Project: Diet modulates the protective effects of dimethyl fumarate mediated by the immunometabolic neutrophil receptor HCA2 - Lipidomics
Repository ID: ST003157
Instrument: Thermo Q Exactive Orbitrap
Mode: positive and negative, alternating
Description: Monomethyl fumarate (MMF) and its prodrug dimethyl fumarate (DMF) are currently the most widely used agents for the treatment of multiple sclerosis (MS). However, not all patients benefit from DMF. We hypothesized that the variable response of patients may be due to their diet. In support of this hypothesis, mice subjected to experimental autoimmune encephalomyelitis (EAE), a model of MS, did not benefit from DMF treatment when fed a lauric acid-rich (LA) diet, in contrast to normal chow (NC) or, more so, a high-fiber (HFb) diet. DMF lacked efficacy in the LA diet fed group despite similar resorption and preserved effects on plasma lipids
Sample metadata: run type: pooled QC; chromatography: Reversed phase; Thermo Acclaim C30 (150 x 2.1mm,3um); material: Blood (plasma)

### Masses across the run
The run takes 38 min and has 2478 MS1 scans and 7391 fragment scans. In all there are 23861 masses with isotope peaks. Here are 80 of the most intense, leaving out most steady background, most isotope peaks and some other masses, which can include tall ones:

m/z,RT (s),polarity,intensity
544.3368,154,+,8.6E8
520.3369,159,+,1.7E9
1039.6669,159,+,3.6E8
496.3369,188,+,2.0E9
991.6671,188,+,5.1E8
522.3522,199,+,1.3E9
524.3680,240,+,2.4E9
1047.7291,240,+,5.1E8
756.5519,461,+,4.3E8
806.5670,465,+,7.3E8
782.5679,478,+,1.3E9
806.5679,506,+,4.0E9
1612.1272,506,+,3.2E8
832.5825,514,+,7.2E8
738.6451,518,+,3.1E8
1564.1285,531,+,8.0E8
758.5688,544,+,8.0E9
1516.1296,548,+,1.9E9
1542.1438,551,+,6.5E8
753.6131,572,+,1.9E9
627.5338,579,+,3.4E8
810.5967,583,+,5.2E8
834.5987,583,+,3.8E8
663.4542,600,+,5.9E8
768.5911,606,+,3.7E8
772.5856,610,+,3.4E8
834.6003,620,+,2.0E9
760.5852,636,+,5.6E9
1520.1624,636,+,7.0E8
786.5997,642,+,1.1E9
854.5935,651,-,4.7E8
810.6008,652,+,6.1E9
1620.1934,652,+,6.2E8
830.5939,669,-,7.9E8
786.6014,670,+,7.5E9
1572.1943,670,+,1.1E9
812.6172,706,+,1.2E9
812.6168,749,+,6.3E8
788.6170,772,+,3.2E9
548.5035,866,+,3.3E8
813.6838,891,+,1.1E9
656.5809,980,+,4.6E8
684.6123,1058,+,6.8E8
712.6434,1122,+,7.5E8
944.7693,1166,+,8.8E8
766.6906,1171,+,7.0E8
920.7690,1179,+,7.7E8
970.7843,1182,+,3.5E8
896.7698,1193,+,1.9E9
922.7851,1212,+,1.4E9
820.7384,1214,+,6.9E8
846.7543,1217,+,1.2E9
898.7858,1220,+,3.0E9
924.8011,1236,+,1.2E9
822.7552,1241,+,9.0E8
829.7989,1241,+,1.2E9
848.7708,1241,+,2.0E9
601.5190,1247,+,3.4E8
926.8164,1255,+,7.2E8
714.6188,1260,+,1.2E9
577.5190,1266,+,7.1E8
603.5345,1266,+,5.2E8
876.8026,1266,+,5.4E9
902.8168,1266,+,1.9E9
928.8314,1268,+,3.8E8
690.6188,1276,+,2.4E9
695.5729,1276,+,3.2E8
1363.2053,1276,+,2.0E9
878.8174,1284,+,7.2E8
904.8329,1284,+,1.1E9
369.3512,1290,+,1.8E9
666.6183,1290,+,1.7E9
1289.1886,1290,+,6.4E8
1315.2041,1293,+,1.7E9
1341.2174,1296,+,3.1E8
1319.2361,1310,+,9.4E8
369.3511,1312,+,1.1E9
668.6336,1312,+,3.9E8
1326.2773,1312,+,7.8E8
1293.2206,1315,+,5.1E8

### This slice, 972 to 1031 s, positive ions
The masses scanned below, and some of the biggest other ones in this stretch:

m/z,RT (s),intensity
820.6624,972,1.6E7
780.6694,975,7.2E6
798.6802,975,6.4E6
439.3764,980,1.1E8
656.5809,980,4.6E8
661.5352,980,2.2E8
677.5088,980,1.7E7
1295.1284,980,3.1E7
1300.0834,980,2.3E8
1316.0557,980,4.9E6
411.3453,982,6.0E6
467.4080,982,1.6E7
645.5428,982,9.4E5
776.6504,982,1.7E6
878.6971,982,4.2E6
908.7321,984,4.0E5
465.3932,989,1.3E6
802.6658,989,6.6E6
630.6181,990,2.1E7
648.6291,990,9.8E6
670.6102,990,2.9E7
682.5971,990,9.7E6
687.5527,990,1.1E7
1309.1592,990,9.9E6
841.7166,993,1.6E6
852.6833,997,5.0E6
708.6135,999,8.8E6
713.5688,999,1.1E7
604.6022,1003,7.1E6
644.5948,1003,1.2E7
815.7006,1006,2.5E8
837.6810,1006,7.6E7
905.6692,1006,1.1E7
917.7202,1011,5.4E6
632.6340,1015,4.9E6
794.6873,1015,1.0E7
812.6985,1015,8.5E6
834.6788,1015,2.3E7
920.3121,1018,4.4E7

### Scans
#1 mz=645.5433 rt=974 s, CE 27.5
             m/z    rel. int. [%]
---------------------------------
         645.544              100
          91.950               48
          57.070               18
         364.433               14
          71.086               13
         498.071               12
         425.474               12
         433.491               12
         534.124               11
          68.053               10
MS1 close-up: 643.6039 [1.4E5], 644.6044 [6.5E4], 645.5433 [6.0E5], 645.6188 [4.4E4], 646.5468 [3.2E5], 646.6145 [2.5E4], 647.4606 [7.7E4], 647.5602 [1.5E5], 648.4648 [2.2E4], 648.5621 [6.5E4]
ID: By mass alone: 71.086 C5H11+, 57.070 C4H9+.

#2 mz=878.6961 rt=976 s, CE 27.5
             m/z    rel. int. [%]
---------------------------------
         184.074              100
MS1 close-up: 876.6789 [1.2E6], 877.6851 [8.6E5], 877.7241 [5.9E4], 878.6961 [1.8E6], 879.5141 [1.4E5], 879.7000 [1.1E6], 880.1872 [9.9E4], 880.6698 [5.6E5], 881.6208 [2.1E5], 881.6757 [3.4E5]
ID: [M+H]+ of PC O-44:5, C52H96NO7P (rule-based lipid annotation).
Annotated peaks:
m/z 184.074 C5H15NO4P+

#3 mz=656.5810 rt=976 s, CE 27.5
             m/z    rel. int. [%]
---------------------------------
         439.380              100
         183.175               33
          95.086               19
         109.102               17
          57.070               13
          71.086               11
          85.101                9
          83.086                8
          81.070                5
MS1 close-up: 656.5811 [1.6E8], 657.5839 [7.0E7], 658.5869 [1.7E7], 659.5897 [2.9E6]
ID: Lipid: TG 36:0 (C39H74O6, [M+NH4]+).
Annotated peaks:
m/z 57.070 C4H9+
m/z 71.086 C5H11+
m/z 81.070 C6H9+
m/z 83.086 C6H11+
m/z 85.101 C6H13+
m/z 95.086 C7H11+
m/z 109.102 C8H13+
m/z 183.175 C12H23O+
m/z 439.380 C27H51O4+

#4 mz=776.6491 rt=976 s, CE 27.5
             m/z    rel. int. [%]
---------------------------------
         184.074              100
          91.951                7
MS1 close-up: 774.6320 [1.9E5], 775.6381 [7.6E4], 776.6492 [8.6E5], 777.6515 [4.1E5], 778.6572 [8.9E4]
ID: Level 3: PC O-36:0 | C44H90NO7P | [M+H]+.
Annotated peaks:
m/z 184.074 C5H15NO4P+

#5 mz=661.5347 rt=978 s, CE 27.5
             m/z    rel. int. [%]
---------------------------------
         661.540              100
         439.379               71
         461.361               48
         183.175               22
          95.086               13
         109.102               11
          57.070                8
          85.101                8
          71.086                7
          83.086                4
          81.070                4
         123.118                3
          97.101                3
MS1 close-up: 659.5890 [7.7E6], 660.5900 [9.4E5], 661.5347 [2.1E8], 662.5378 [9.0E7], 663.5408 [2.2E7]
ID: Appears at about the same time as scan 3, and the two masses fit one molecule, C39H74O6, as [M+NH4]+ there and [M+Na]+ here. That would make the ion C39H74NaO6+.
Annotated peaks:
m/z 57.070 C4H9+
m/z 71.086 C5H11+
m/z 81.070 C6H9+
m/z 83.086 C6H11+
m/z 85.101 C6H13+
m/z 95.086 C7H11+
m/z 97.101 C7H13+
m/z 109.102 C8H13+
m/z 123.118 C9H15+
m/z 183.175 C12H23O+
m/z 461.361 C27H50NaO4+
m/z 661.540 precursor

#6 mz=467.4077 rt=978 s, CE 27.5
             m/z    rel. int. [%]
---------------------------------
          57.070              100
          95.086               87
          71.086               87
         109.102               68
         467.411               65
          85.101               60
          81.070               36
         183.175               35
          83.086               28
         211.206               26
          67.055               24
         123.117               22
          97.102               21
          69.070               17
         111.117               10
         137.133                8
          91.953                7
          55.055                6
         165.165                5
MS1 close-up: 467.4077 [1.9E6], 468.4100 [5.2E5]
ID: Best ion formula, uncertain: C29H55O4+.
Annotated peaks:
m/z 55.055 C4H7+
m/z 57.070 C4H9+
m/z 67.055 C5H7+
m/z 69.070 C5H9+
m/z 71.086 C5H11+
m/z 81.070 C6H9+
m/z 83.086 C6H11+
m/z 85.101 C6H13+
m/z 95.086 C7H11+
m/z 97.102 C7H13+
m/z 109.102 C8H13+
m/z 111.117 C8H15+
m/z 123.117 C9H15+
m/z 137.133 C10H17+
m/z 165.165 C12H21+
m/z 183.175 C12H23O+
m/z 211.206 C14H27O+
m/z 467.411 precursor

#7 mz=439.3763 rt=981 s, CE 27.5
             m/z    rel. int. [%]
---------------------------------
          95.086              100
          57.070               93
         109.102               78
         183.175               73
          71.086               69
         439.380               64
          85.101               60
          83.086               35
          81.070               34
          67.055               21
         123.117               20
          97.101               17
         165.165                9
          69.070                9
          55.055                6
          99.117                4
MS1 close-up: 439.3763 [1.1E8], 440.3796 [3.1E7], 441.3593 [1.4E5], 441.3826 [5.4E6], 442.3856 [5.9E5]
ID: Ion formula C27H51O4+; adduct and structure open. (p = 0.99). Likely class: Glycerolipids.
Annotated peaks:
m/z 55.055 C4H7+
m/z 57.070 C4H9+
m/z 67.055 C5H7+
m/z 69.070 C5H9+
m/z 71.086 C5H11+
m/z 81.070 C6H9+
m/z 83.086 C6H11+
m/z 85.101 C6H13+
m/z 95.086 C7H11+
m/z 97.101 C7H13+
m/z 99.117 C7H15+
m/z 109.102 C8H13+
m/z 123.117 C9H15+
m/z 165.165 C12H21+
m/z 183.175 C12H23O+
m/z 439.380 precursor

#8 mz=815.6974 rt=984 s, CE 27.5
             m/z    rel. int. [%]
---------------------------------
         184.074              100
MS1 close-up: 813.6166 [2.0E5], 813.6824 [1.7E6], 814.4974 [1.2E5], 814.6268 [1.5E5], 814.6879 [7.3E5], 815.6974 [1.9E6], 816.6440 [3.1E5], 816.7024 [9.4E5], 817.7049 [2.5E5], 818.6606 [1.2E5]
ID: Level 3: SM 42:1;O2 | C47H95N2O6P | [M+H]+.
Annotated peaks:
m/z 184.074 C5H15NO4P+

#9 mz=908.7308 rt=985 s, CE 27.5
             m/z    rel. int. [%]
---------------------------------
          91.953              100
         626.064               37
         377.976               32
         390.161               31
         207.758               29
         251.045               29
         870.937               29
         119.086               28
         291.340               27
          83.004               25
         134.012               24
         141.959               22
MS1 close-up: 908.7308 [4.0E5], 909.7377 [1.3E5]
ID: Best ion formula, uncertain: C57H98NO7+. This ion alone may not settle the call. Much of the strong signal is not assigned to this ion.

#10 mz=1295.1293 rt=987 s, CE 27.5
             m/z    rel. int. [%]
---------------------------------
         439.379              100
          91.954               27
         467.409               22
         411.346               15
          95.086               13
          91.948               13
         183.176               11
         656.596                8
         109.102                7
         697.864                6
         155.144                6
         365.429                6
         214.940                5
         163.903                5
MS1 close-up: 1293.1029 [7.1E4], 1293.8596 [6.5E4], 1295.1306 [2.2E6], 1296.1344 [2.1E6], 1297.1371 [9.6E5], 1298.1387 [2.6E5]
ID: Appears at about the same time as scan 3, and together they fit one molecule, C39H74O6, as [M+NH4]+ there and [2M+NH4]+ here. That would make the ion C78H152NO12+.
Annotated peaks:
m/z 95.086 C7H11+
m/z 109.102 C8H13+
m/z 155.144 C10H19O+
m/z 183.176 C12H23O+
m/z 411.346 C25H47O4+
m/z 439.379 C27H51O4+
m/z 467.409 C29H55O4+

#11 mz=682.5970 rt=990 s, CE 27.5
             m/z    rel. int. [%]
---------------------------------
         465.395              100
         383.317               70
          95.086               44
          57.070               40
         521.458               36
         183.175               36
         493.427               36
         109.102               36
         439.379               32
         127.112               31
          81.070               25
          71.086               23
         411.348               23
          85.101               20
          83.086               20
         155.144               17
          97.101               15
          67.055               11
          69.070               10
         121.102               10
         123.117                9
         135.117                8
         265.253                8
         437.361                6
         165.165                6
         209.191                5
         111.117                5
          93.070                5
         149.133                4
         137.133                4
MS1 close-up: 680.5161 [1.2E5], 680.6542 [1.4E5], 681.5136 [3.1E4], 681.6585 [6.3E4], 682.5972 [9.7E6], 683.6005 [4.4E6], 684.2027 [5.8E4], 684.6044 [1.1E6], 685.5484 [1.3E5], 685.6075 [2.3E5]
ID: Lipid: TG 38:1 (C41H76O6, [M+NH4]+).
Annotated peaks:
m/z 57.070 C4H9+
m/z 67.055 C5H7+
m/z 69.070 C5H9+
m/z 71.086 C5H11+
m/z 81.070 C6H9+
m/z 83.086 C6H11+
m/z 85.101 C6H13+
m/z 93.070 C7H9+
m/z 95.086 C7H11+
m/z 97.101 C7H13+
m/z 109.102 C8H13+
m/z 111.117 C8H15+
m/z 121.102 C9H13+
m/z 123.117 C9H15+
m/z 127.112 C8H15O+
m/z 135.117 C10H15+
m/z 137.133 C10H17+
m/z 149.133 C11H17+
m/z 155.144 C10H19O+
m/z 165.165 C12H21+
m/z 183.175 C12H23O+
m/z 209.191 C14H25O+
m/z 265.253 C18H33O+
m/z 383.317 C23H43O4+
m/z 411.348 C25H47O4+
m/z 437.361 C27H49O4+
m/z 439.379 C27H51O4+
m/z 465.395 C29H53O4+
m/z 493.427 C31H57O4+
m/z 521.458 C33H61O4+

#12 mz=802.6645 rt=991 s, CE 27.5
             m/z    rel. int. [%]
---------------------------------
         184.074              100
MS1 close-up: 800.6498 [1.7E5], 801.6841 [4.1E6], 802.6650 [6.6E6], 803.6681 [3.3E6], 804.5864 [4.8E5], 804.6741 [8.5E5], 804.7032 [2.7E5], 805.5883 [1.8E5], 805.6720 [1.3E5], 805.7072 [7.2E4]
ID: Lipid: PC O-38:1 (C46H92NO7P, [M+H]+).
Annotated peaks:
m/z 184.074 C5H15NO4P+

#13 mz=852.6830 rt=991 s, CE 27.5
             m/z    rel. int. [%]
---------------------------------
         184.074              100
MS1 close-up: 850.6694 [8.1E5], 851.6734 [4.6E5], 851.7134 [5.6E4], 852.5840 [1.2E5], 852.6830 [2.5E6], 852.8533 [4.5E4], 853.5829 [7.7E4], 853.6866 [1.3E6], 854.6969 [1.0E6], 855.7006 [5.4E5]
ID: Lipid: PC O-42:4 (C50H94NO7P, [M+H]+).
Annotated peaks:
m/z 184.074 C5H15NO4P+

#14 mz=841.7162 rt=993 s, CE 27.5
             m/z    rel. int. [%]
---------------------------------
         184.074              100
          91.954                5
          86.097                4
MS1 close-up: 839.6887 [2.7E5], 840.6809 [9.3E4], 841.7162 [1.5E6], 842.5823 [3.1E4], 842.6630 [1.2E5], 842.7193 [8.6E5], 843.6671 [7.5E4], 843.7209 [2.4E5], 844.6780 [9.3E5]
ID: sphingomyelin; SM 44:2;O2; C49H97N2O6P; [M+H]+.
Annotated peaks:
m/z 86.097 C5H12N+
m/z 184.074 C5H15NO4P+

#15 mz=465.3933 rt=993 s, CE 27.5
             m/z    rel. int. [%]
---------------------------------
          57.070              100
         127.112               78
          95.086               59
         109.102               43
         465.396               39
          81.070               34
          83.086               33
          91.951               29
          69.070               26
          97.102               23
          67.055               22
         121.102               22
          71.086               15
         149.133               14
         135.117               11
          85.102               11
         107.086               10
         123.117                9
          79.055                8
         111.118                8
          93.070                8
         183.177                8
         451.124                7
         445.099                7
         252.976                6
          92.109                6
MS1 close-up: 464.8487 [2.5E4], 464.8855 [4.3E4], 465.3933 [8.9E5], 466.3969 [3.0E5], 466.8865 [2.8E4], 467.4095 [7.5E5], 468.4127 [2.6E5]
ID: Likely formula C29H54O5 ([M+H-H2O]+, ion C29H53O4+). (p = 0.95).
Annotated peaks:
m/z 57.070 C4H9+
m/z 67.055 C5H7+
m/z 69.070 C5H9+
m/z 71.086 C5H11+
m/z 79.055 C6H7+
m/z 81.070 C6H9+
m/z 83.086 C6H11+
m/z 85.102 C6H13+
m/z 93.070 C7H9+
m/z 95.086 C7H11+
m/z 97.102 C7H13+
m/z 107.086 C8H11+
m/z 109.102 C8H13+
m/z 111.118 C8H15+
m/z 121.102 C9H13+
m/z 123.117 C9H15+
m/z 127.112 C8H15O+
m/z 135.117 C10H15+
m/z 149.133 C11H17+
m/z 465.396 precursor

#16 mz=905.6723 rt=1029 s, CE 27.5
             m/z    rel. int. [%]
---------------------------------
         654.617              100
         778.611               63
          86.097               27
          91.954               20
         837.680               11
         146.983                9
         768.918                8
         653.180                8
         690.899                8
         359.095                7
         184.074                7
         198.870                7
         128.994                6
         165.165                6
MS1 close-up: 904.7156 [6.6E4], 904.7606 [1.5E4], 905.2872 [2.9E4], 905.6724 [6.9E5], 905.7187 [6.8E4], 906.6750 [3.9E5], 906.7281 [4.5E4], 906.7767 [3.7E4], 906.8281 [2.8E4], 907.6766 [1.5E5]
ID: By mass alone: 165.165 C12H21+, 86.097 C5H12N+.

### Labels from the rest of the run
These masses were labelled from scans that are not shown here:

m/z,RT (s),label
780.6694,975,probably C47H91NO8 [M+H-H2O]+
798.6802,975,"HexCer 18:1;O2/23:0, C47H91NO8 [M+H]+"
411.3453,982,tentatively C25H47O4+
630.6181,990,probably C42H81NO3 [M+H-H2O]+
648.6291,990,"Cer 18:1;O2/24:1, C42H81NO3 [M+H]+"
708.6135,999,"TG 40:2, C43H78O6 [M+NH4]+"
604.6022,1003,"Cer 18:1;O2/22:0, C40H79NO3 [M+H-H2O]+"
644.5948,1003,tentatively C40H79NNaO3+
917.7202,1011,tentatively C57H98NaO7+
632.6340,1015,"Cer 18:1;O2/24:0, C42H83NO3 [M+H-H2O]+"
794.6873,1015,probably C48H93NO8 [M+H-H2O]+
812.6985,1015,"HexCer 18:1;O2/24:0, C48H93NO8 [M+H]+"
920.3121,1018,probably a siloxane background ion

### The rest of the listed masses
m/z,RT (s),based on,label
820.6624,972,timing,probably [M+Na]+ of the molecule that gives 798.6802 (HexCer 18:1;O2/23:0)
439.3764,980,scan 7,C27H51O4+
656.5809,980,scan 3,"TG 36:0, C39H74O6 [M+NH4]+"
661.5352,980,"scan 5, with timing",probably [M+Na]+ of the molecule that gives 656.5809 (TG 36:0)
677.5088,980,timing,probably [M+K]+ of the molecule that gives 656.5809 (TG 36:0)
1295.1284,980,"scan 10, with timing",probably [2M+NH4]+ of the molecule that gives 656.5809 (TG 36:0)
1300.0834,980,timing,probably [2M+Na]+ of the molecule that gives 656.5809 (TG 36:0)
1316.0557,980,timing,probably [2M+K]+ of the molecule that gives 656.5809 (TG 36:0)
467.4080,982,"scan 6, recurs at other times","tentatively C29H55O4+ (perhaps background, or a peak's tail)"
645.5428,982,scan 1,not assigned
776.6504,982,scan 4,"PC O-36:0, C44H90NO7P [M+H]+"
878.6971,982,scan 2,"PC O-44:5, C52H96NO7P [M+H]+"
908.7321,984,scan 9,tentatively C57H98NO7+ (the spectrum may be mixed)
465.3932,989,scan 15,probably C29H54O5 [M+H-H2O]+
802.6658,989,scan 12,"PC O-38:1, C46H92NO7P [M+H]+"
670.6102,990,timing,probably [M+Na]+ of the molecule that gives 648.6291 (Cer 18:1;O2/24:1)
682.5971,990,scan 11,"TG 38:1, C41H76O6 [M+NH4]+"
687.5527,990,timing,probably [M+Na]+ of the molecule that gives 682.5971 (TG 38:1)
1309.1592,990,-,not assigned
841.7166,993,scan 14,"SM 44:2;O2, C49H97N2O6P [M+H]+"
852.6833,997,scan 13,"PC O-42:4, C50H94NO7P [M+H]+"
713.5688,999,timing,probably [M+Na]+ of the molecule that gives 708.6135 (TG 40:2)
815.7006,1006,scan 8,"SM 42:1;O2, C47H95N2O6P [M+H]+"
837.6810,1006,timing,probably [M+Na]+ of the molecule that gives 815.7006 (SM 42:1;O2)
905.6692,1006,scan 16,not assigned
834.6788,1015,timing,probably [M+Na]+ of the molecule that gives 812.6985 (HexCer 18:1;O2/24:0)

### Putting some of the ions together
- At 975 s, 2 masses probably come from one molecule, HexCer 18:1;O2/23:0 (C47H91NO8): 798.6802 [M+H]+ and 820.6624 [M+Na]+.
- At 980 s, 6 masses probably come from one molecule, TG 36:0 (C39H74O6): 656.5809 [M+NH4]+, 661.5352 [M+Na]+, 677.5088 [M+K]+, 1300.0834 [2M+Na]+, 1295.1284 [2M+NH4]+ and 1316.0557 [2M+K]+.
- At 990 s, 2 masses probably come from one molecule, TG 38:1 (C41H76O6): 682.5971 [M+NH4]+ and 687.5527 [M+Na]+.
- At 990 s, 2 masses probably come from one molecule, Cer 18:1;O2/24:1 (C42H81NO3): 648.6291 [M+H]+ and 670.6102 [M+Na]+.
- At 999 s, 2 masses probably come from one molecule, TG 40:2 (C43H78O6): 708.6135 [M+NH4]+ and 713.5688 [M+Na]+.
- At 1006 s, 2 masses probably come from one molecule, SM 42:1;O2 (C47H95N2O6P): 815.7006 [M+H]+ and 837.6810 [M+Na]+.
- At 1015 s, 2 masses probably come from one molecule, HexCer 18:1;O2/24:0 (C48H93NO8): 812.6985 [M+H]+ and 834.6788 [M+Na]+.